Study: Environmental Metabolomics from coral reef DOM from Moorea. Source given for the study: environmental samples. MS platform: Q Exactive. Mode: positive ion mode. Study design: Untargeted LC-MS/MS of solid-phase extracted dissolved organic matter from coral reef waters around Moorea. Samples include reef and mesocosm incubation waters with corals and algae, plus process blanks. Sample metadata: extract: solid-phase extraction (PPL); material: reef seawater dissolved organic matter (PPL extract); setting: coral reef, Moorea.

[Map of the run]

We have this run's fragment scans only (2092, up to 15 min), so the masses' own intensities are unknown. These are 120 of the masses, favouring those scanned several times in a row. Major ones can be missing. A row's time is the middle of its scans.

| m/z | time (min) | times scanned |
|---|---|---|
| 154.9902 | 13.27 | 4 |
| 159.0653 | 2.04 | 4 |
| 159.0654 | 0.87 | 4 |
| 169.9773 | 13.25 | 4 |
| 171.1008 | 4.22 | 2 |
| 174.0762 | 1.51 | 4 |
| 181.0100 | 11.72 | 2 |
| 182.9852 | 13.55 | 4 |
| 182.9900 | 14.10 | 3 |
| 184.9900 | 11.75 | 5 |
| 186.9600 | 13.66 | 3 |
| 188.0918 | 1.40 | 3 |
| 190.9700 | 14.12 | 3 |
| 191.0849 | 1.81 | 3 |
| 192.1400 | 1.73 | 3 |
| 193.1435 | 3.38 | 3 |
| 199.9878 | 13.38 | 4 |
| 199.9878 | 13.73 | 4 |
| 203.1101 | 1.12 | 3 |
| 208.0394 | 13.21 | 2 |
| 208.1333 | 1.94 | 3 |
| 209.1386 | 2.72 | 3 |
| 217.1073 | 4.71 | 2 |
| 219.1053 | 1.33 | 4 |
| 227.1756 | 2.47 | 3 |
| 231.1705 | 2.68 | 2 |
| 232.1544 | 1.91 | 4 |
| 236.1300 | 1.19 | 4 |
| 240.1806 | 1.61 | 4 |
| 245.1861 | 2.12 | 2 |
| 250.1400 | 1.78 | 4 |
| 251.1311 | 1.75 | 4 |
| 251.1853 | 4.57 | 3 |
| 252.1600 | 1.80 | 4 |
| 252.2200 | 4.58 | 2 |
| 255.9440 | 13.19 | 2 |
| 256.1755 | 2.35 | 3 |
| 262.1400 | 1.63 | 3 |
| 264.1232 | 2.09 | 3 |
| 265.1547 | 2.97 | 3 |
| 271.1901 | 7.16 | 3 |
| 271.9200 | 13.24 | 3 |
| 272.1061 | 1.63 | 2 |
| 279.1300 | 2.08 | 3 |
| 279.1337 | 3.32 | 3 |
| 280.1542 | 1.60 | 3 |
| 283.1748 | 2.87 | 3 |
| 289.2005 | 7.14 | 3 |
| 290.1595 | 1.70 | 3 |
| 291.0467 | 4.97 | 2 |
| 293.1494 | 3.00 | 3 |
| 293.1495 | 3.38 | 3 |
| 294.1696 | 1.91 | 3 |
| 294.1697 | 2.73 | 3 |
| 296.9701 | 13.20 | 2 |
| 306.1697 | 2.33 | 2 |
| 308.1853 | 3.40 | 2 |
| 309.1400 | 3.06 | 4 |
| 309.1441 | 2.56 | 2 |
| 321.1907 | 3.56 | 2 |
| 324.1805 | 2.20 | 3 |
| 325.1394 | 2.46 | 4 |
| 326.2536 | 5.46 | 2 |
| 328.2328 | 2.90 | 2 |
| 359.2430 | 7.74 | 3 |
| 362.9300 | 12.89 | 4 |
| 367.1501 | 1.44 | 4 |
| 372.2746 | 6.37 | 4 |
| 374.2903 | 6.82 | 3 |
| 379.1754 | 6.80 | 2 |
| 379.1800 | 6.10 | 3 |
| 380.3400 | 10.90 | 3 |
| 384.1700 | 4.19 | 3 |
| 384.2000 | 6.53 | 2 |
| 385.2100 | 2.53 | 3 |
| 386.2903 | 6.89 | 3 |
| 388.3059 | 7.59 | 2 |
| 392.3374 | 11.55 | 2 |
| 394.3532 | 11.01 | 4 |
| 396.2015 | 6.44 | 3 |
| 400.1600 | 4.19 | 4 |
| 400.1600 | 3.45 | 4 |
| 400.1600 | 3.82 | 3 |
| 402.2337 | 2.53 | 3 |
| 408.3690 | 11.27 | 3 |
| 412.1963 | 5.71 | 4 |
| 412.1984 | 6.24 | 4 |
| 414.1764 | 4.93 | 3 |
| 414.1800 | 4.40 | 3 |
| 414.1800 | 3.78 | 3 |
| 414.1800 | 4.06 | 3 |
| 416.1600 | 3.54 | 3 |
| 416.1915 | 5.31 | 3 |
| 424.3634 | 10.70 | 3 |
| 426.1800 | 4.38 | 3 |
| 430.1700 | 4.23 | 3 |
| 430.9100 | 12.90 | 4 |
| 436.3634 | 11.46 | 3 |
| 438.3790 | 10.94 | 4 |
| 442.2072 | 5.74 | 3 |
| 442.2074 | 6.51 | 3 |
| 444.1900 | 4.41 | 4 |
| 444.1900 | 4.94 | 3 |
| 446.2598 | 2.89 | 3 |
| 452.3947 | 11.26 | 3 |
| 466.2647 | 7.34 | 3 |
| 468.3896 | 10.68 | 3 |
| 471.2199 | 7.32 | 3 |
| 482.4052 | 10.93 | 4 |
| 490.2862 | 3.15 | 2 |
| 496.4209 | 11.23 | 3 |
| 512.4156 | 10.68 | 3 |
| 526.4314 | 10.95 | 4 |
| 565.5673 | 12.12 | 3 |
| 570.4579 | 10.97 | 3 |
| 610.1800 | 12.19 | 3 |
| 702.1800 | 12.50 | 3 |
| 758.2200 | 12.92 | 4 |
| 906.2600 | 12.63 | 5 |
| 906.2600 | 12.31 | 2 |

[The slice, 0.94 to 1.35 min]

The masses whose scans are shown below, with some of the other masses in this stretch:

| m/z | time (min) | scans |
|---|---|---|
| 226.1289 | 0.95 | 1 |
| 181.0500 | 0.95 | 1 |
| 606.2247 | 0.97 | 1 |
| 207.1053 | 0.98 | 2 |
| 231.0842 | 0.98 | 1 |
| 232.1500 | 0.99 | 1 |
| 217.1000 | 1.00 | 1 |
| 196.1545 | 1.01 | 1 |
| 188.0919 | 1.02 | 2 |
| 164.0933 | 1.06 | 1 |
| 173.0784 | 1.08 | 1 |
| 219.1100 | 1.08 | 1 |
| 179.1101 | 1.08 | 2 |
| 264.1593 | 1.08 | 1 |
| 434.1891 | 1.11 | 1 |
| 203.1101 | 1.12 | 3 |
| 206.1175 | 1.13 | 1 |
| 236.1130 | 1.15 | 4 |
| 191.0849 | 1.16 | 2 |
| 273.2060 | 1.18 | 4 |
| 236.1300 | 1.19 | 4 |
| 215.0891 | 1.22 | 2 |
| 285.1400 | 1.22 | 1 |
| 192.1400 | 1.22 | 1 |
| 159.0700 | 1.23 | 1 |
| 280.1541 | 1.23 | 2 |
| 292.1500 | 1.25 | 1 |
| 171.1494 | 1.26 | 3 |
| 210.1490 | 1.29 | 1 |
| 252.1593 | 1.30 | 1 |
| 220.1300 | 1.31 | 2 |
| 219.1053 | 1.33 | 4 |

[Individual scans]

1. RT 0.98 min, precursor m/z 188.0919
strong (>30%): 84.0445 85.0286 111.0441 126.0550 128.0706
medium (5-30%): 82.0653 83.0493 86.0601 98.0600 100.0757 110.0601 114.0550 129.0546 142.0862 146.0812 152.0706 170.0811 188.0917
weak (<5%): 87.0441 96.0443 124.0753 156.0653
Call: Composition C8H14NO4+; not identified further. Estimated probability 1.00. Class: Organooxygen compounds.
Fragment ions:
188.0917 precursor
170.0811 C8H12NO3+ (H2O lost)
152.0706 C8H10NO2+ (2 H2O lost)
146.0812 C6H12NO3+ (C2H2O lost)
142.0862 C7H12NO2+ (CH2O2 lost)
129.0546 C6H9O3+ (C2H5NO lost)
128.0706 C6H10NO2+ (C2H4O2 lost)
126.0550 C6H8NO2+ (C2H6O2 lost)
124.0753 C7H10NO+ (CH2O2 + H2O lost)
114.0550 C5H8NO2+ (C3H6O2 lost)
111.0441 C6H7O2+ (C2H7NO2 lost)
110.0601 C6H8NO+ (C2H6O3 lost)
100.0757 C5H10NO+ (C3H4O3 lost)
98.0600 C5H8NO+ (C3H6O3 lost)
86.0601 C4H8NO+
85.0286 C4H5O2+
84.0445 C4H6NO+
83.0493 C5H7O+
82.0653 C5H8N+

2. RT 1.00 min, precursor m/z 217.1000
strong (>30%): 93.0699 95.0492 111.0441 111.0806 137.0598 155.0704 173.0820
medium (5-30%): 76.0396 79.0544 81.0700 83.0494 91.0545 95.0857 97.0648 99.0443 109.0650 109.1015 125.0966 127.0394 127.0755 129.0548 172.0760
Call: Small ions: 127.0755 C7H11O2+, 125.0966 C8H13O+, 111.0806 C7H11O+, 111.0441 C6H7O2+, 109.1015 C8H13+, 109.0650 C7H9O+, 99.0443 C5H7O2+, 97.0648 C6H9O+, 95.0857 C7H11+, 95.0492 C6H7O+, 93.0699 C7H9+, 91.0545 C7H7+, 83.0494 C5H7O+, 81.0700 C6H9+, 79.0544 C6H7+, 76.0396 C2H6NO2+. Commonly read as 91.0545 (benzyl or tropylium), though other structures fit. No formula scored well. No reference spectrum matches.

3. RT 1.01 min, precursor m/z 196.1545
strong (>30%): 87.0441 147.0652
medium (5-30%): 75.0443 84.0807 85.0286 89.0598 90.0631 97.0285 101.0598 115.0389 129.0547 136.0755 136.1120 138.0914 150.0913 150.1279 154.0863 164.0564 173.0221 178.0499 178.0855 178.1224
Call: Best ion formula, uncertain: C8H22NO4+. Estimated probability 0.68.
Fragment ions:
101.0598 C5H9O2+
89.0598 C4H9O2+
87.0441 C4H7O2+
85.0286 C4H5O2+
75.0443 C3H7O2+

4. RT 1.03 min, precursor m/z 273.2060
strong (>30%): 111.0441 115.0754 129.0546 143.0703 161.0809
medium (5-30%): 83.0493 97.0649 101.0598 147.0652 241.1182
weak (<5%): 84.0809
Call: Ion C15H29O4+, likely [M+H]+ of C15H28O4; structure open. Estimated probability 0.99. Class: Fatty Acyls.
Fragment ions:
161.0809 C7H13O4+
147.0652 C6H11O4+
143.0703 C7H11O3+
129.0546 C6H9O3+
115.0754 C6H11O2+
111.0441 C6H7O2+
101.0598 C5H9O2+
97.0649 C6H9O+
83.0493 C5H7O+

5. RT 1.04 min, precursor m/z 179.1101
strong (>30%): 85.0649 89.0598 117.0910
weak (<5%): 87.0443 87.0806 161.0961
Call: Level 4: C8H18O2S | [M+H]+.
Fragment ions:
117.0910 C6H13O2+ (C2H6S lost)
85.0649 C5H9O+

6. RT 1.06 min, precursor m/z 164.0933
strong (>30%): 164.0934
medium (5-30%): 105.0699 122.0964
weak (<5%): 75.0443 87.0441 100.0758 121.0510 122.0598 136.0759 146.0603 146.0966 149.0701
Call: Small ions: 122.0964 C8H12N+, 105.0699 C8H9+, 100.0758 C5H10NO+, 87.0441 C4H7O2+. No formula scored well. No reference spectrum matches.

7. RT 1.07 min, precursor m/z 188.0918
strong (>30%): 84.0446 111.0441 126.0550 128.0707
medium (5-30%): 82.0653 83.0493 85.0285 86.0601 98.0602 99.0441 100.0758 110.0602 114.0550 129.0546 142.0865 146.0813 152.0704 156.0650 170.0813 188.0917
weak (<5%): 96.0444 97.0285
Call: Composition C8H14NO4+; not identified further. Estimated probability 1.00. Class: Organooxygen compounds.
Fragment ions:
188.0917 precursor
170.0813 C8H12NO3+ (H2O lost)
156.0650 C7H10NO3+ (CH4O lost)
152.0704 C8H10NO2+ (2 H2O lost)
146.0813 C6H12NO3+ (C2H2O lost)
142.0865 C7H12NO2+ (CH2O2 lost)
129.0546 C6H9O3+ (C2H5NO lost)
128.0707 C6H10NO2+ (C2H4O2 lost)
126.0550 C6H8NO2+ (C2H6O2 lost)
114.0550 C5H8NO2+ (C3H6O2 lost)
111.0441 C6H7O2+ (C2H7NO2 lost)
110.0602 C6H8NO+ (C2H6O3 lost)
100.0758 C5H10NO+ (C3H4O3 lost)
99.0441 C5H7O2+ (C3H7NO2 lost)
98.0602 C5H8NO+ (C3H6O3 lost)
97.0285 C5H5O2+ (C3H9NO2 lost)
96.0444 C5H6NO+ (C3H8O3 lost)
86.0601 C4H8NO+
85.0285 C4H5O2+
84.0446 C4H6NO+
83.0493 C5H7O+
82.0653 C5H8N+

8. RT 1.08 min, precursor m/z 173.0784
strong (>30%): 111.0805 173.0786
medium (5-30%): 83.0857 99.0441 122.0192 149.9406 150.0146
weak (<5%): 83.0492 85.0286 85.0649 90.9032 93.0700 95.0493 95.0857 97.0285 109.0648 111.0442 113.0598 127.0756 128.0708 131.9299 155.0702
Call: Best ion formula, uncertain: C6H14NaO4+. A better scan would help confirm this.

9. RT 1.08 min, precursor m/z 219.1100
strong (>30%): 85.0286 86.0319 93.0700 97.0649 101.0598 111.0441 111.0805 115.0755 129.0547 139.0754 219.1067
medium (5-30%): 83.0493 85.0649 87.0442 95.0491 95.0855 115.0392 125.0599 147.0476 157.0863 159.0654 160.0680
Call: Small ions: 159.0654 C7H11O4+, 157.0863 C8H13O3+, 139.0754 C8H11O2+, 125.0599 C7H9O2+, 115.0755 C6H11O2+, 111.0805 C7H11O+, 111.0441 C6H7O2+, 101.0598 C5H9O2+, 97.0649 C6H9O+, 95.0855 C7H11+, 95.0491 C6H7O+, 93.0700 C7H9+, 87.0442 C4H7O2+, 85.0649 C5H9O+, 85.0286 C4H5O2+, 83.0493 C5H7O+. No formula scored well. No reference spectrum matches.

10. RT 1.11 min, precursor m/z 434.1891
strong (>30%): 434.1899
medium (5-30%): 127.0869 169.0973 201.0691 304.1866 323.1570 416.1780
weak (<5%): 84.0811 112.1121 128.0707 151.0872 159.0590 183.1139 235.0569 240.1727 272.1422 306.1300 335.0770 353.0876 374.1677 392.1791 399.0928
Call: Ion C17H32N5O4S2+, likely [M+H]+ of C17H31N5O4S2; structure open. Estimated probability 0.83. Class: Carboxylic acids and derivatives.
Fragment ions:
434.1899 precursor
416.1780 C17H30N5O3S2+ (H2O lost)
392.1791 C15H30N5O3S2+ (C2H2O lost)
374.1677 C15H28N5O2S2+ (C2H4O2 lost)
323.1570 C12H27N4O2S2+
306.1300 C12H24N3O2S2+
272.1422 C12H22N3O2S+
169.0973 C8H13N2O2+
159.0590 C6H11N2OS+
151.0872 C8H11N2O+
128.0707 C6H10NO2+
127.0869 C6H11N2O+
112.1121 C7H14N+
84.0811 C5H10N+

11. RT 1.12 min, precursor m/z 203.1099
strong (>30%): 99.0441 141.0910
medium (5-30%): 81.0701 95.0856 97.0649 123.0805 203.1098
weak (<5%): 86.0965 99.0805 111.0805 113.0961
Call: Best ion formula, uncertain: C10H19O2S+. Estimated probability 0.82.
Fragment ions:
203.1098 precursor
141.0910 C8H13O2+ (C2H6S lost)
123.0805 C8H11O+
99.0441 C5H7O2+
97.0649 C6H9O+
95.0856 C7H11+
81.0701 C6H9+

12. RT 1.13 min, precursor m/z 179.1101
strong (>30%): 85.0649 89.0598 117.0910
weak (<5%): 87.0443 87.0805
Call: Formula candidates: C8H19O2S+, score 0.87. Top candidate: [M+H]+ of C8H18O2S. If C8H19O2S+: peaks explained: 117.0910 C6H13O2+, 85.0649 C5H9O+. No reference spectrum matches.

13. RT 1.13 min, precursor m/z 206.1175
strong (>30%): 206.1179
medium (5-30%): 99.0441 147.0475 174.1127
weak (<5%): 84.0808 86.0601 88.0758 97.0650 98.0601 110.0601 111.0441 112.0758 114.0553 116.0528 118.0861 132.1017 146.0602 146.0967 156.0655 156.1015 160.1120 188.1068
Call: Composition C12H16NO2+; not identified further. Estimated probability 0.93.
Fragment ions:
206.1179 precursor
188.1068 C12H14NO+ (H2O lost)
160.1120 C11H14N+ (CH2O2 lost)
156.1015 C8H14NO2+ (C4H2 lost)
146.0967 C10H12N+ (C2H4O2 lost)
146.0602 C9H8NO+ (C3H8O lost)
118.0861 C5H12NO2+ (C7H4 lost)
114.0553 C5H8NO2+ (C7H8 lost)
112.0758 C6H10NO+ (C6H6O lost)
111.0441 C6H7O2+ (C6H9N lost)
110.0601 C6H8NO+ (C6H8O lost)
99.0441 C5H7O2+
98.0601 C5H8NO+
97.0650 C6H9O+
88.0758 C4H10NO+
86.0601 C4H8NO+
84.0808 C5H10N+

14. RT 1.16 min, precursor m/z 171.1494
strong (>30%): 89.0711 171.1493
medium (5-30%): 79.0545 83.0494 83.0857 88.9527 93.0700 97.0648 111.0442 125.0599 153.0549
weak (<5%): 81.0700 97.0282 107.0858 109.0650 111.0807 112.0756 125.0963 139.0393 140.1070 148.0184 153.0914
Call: Ion C9H19N2O+, likely [M+H]+ of C9H18N2O; structure open. Estimated probability 0.95.
Fragment ions:
171.1493 precursor
140.1070 C8H14NO+ (CH5N lost)
125.0963 C8H13O+ (CH6N2 lost)
111.0807 C7H11O+ (C2H8N2 lost)
107.0858 C8H11+
97.0648 C6H9O+ (C3H10N2 lost)
93.0700 C7H9+
89.0711 C3H9N2O+ (C6H10 lost)
83.0857 C6H11+ (C3H8N2O lost)
83.0494 C5H7O+ (C4H12N2 lost)
81.0700 C6H9+ (C3H10N2O lost)
79.0545 C6H7+

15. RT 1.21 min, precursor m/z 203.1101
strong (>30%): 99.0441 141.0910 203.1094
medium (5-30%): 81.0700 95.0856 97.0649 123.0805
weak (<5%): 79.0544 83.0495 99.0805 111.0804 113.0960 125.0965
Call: Best ion formula, uncertain: C10H19O2S+. Estimated probability 0.82.
Fragment ions:
203.1094 precursor
141.0910 C8H13O2+ (C2H6S lost)
123.0805 C8H11O+
99.0805 C6H11O+
99.0441 C5H7O2+
97.0649 C6H9O+
95.0856 C7H11+
81.0700 C6H9+

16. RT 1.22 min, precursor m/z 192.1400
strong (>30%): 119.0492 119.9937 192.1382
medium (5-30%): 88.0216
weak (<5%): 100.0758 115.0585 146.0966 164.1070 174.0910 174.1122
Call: Best ion formula, uncertain: C12H18NO+.

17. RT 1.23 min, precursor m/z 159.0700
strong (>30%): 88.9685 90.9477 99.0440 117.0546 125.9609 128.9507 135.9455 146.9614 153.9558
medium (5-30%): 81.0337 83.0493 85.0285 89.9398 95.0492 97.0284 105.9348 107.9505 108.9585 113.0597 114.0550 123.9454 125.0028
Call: Reads as inorganic or metal-containing ion. A better scan would help confirm this. Estimated probability 0.78.

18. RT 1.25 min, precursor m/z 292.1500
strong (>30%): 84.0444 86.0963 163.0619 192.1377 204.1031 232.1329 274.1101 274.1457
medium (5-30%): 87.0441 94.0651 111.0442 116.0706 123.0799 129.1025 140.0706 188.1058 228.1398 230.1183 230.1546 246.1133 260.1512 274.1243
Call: Small ions: 140.0706 C7H10NO2+, 129.1025 C6H13N2O+, 116.0706 C5H10NO2+, 111.0442 C6H7O2+, 94.0651 C6H8N+, 87.0441 C4H7O2+, 86.0963 C5H12N+, 84.0444 C4H6NO+. Commonly read as 86.0963 (leucine or isoleucine immonium), 84.0444 (glutamate or glutamine fragment), though other structures fit. No formula scored well. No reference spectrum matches.

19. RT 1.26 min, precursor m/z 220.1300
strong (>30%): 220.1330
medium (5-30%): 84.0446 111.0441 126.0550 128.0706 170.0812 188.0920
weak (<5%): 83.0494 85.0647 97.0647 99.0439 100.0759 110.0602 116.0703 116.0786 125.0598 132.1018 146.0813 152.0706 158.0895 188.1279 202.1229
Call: Small ions: 146.0813 C6H12NO3+, 132.1018 C6H14NO2+, 128.0706 C6H10NO2+, 126.0550 C6H8NO2+, 125.0598 C7H9O2+, 116.0703 C5H10NO2+, 111.0441 C6H7O2+, 110.0602 C6H8NO+, 100.0759 C5H10NO+, 99.0439 C5H7O2+, 97.0647 C6H9O+, 85.0647 C5H9O+, 84.0446 C4H6NO+, 83.0494 C5H7O+. Commonly read as 84.0446 (glutamate or glutamine fragment), though other structures fit. No formula scored well. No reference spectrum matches.

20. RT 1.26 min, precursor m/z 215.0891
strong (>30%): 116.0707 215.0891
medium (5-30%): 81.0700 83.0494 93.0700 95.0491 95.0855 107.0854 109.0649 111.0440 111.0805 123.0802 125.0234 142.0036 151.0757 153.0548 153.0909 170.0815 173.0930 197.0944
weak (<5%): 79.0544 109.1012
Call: Ion C8H16NaO5+, likely [M+Na]+ of C8H16O5; structure open. Estimated probability 0.82.
Fragment ions:
215.0891 precursor
123.0802 C8H11O+
111.0805 C7H11O+
111.0440 C6H7O2+
109.0649 C7H9O+
107.0854 C8H11+
95.0855 C7H11+
95.0491 C6H7O+
93.0700 C7H9+
83.0494 C5H7O+
81.0700 C6H9+
79.0544 C6H7+

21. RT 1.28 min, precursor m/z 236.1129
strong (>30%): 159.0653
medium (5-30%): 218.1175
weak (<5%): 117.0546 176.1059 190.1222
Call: Likely triacetin, CC(=O)OCC(COC(C)=O)OC(C)=O (C9H14O6, [M+NH4]+). Estimated probability 0.82.
Fragment ions:
159.0653 C7H11O4+ (C2H7NO2 lost)
117.0546 C5H9O3+
Structure candidates for C9H14O6 [M+NH4]+, most likely first:
triacetin, CC(=O)OCC(COC(C)=O)OC(C)=O 0.82
1,1-diacetyloxypropan-2-yl acetate, CC(=O)OC(C)C(OC(C)=O)OC(C)=O 0.04
something else 0.14

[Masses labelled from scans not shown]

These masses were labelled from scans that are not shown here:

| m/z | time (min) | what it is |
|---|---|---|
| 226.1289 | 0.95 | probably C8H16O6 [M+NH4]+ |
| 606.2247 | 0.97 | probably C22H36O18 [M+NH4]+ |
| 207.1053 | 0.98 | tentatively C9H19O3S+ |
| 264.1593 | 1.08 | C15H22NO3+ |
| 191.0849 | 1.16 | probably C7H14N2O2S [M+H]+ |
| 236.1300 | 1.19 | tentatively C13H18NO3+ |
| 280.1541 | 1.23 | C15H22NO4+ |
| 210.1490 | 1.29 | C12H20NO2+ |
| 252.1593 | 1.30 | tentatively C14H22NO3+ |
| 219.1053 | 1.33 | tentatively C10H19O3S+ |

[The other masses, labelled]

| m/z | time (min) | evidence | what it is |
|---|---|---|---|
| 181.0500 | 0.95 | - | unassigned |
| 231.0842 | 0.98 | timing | probably [M+Na]+ of the molecule that gives 226.1289 (C8H16O6) |
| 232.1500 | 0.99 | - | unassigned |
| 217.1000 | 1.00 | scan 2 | unassigned |
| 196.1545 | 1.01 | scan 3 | tentatively C8H22NO4+ |
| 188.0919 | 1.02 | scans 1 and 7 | C8H14NO4+ |
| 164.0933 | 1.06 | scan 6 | unassigned |
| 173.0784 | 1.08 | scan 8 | tentatively C6H14NaO4+ |
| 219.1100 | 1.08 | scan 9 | unassigned |
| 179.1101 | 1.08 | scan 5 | probably C8H18O2S [M+H]+ |
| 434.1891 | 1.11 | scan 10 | probably C17H31N5O4S2 [M+H]+ |
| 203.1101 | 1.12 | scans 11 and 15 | tentatively C10H19O2S+ |
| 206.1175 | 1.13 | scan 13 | C12H16NO2+ |
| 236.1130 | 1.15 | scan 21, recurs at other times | likely triacetin, C9H14O6 [M+NH4]+ (perhaps background, or a peak's tail) |
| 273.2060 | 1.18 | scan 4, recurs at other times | probably C15H28O4 [M+H]+ (perhaps background, or a peak's tail) |
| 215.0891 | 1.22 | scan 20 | probably C8H16O5 [M+Na]+ |
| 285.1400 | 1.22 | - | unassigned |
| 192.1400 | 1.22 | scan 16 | tentatively C12H18NO+ |
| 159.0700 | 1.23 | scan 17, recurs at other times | probably an inorganic or metal-containing ion (perhaps background, or a peak's tail) |
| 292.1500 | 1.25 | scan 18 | unassigned |
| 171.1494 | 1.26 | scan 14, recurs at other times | probably C9H18N2O [M+H]+ (perhaps background, or a peak's tail) |
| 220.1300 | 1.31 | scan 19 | unassigned |

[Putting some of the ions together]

- At 0.95 min, 2 masses probably come from one molecule, C8H16O6: 226.1289 [M+NH4]+ and 231.0842 [M+Na]+.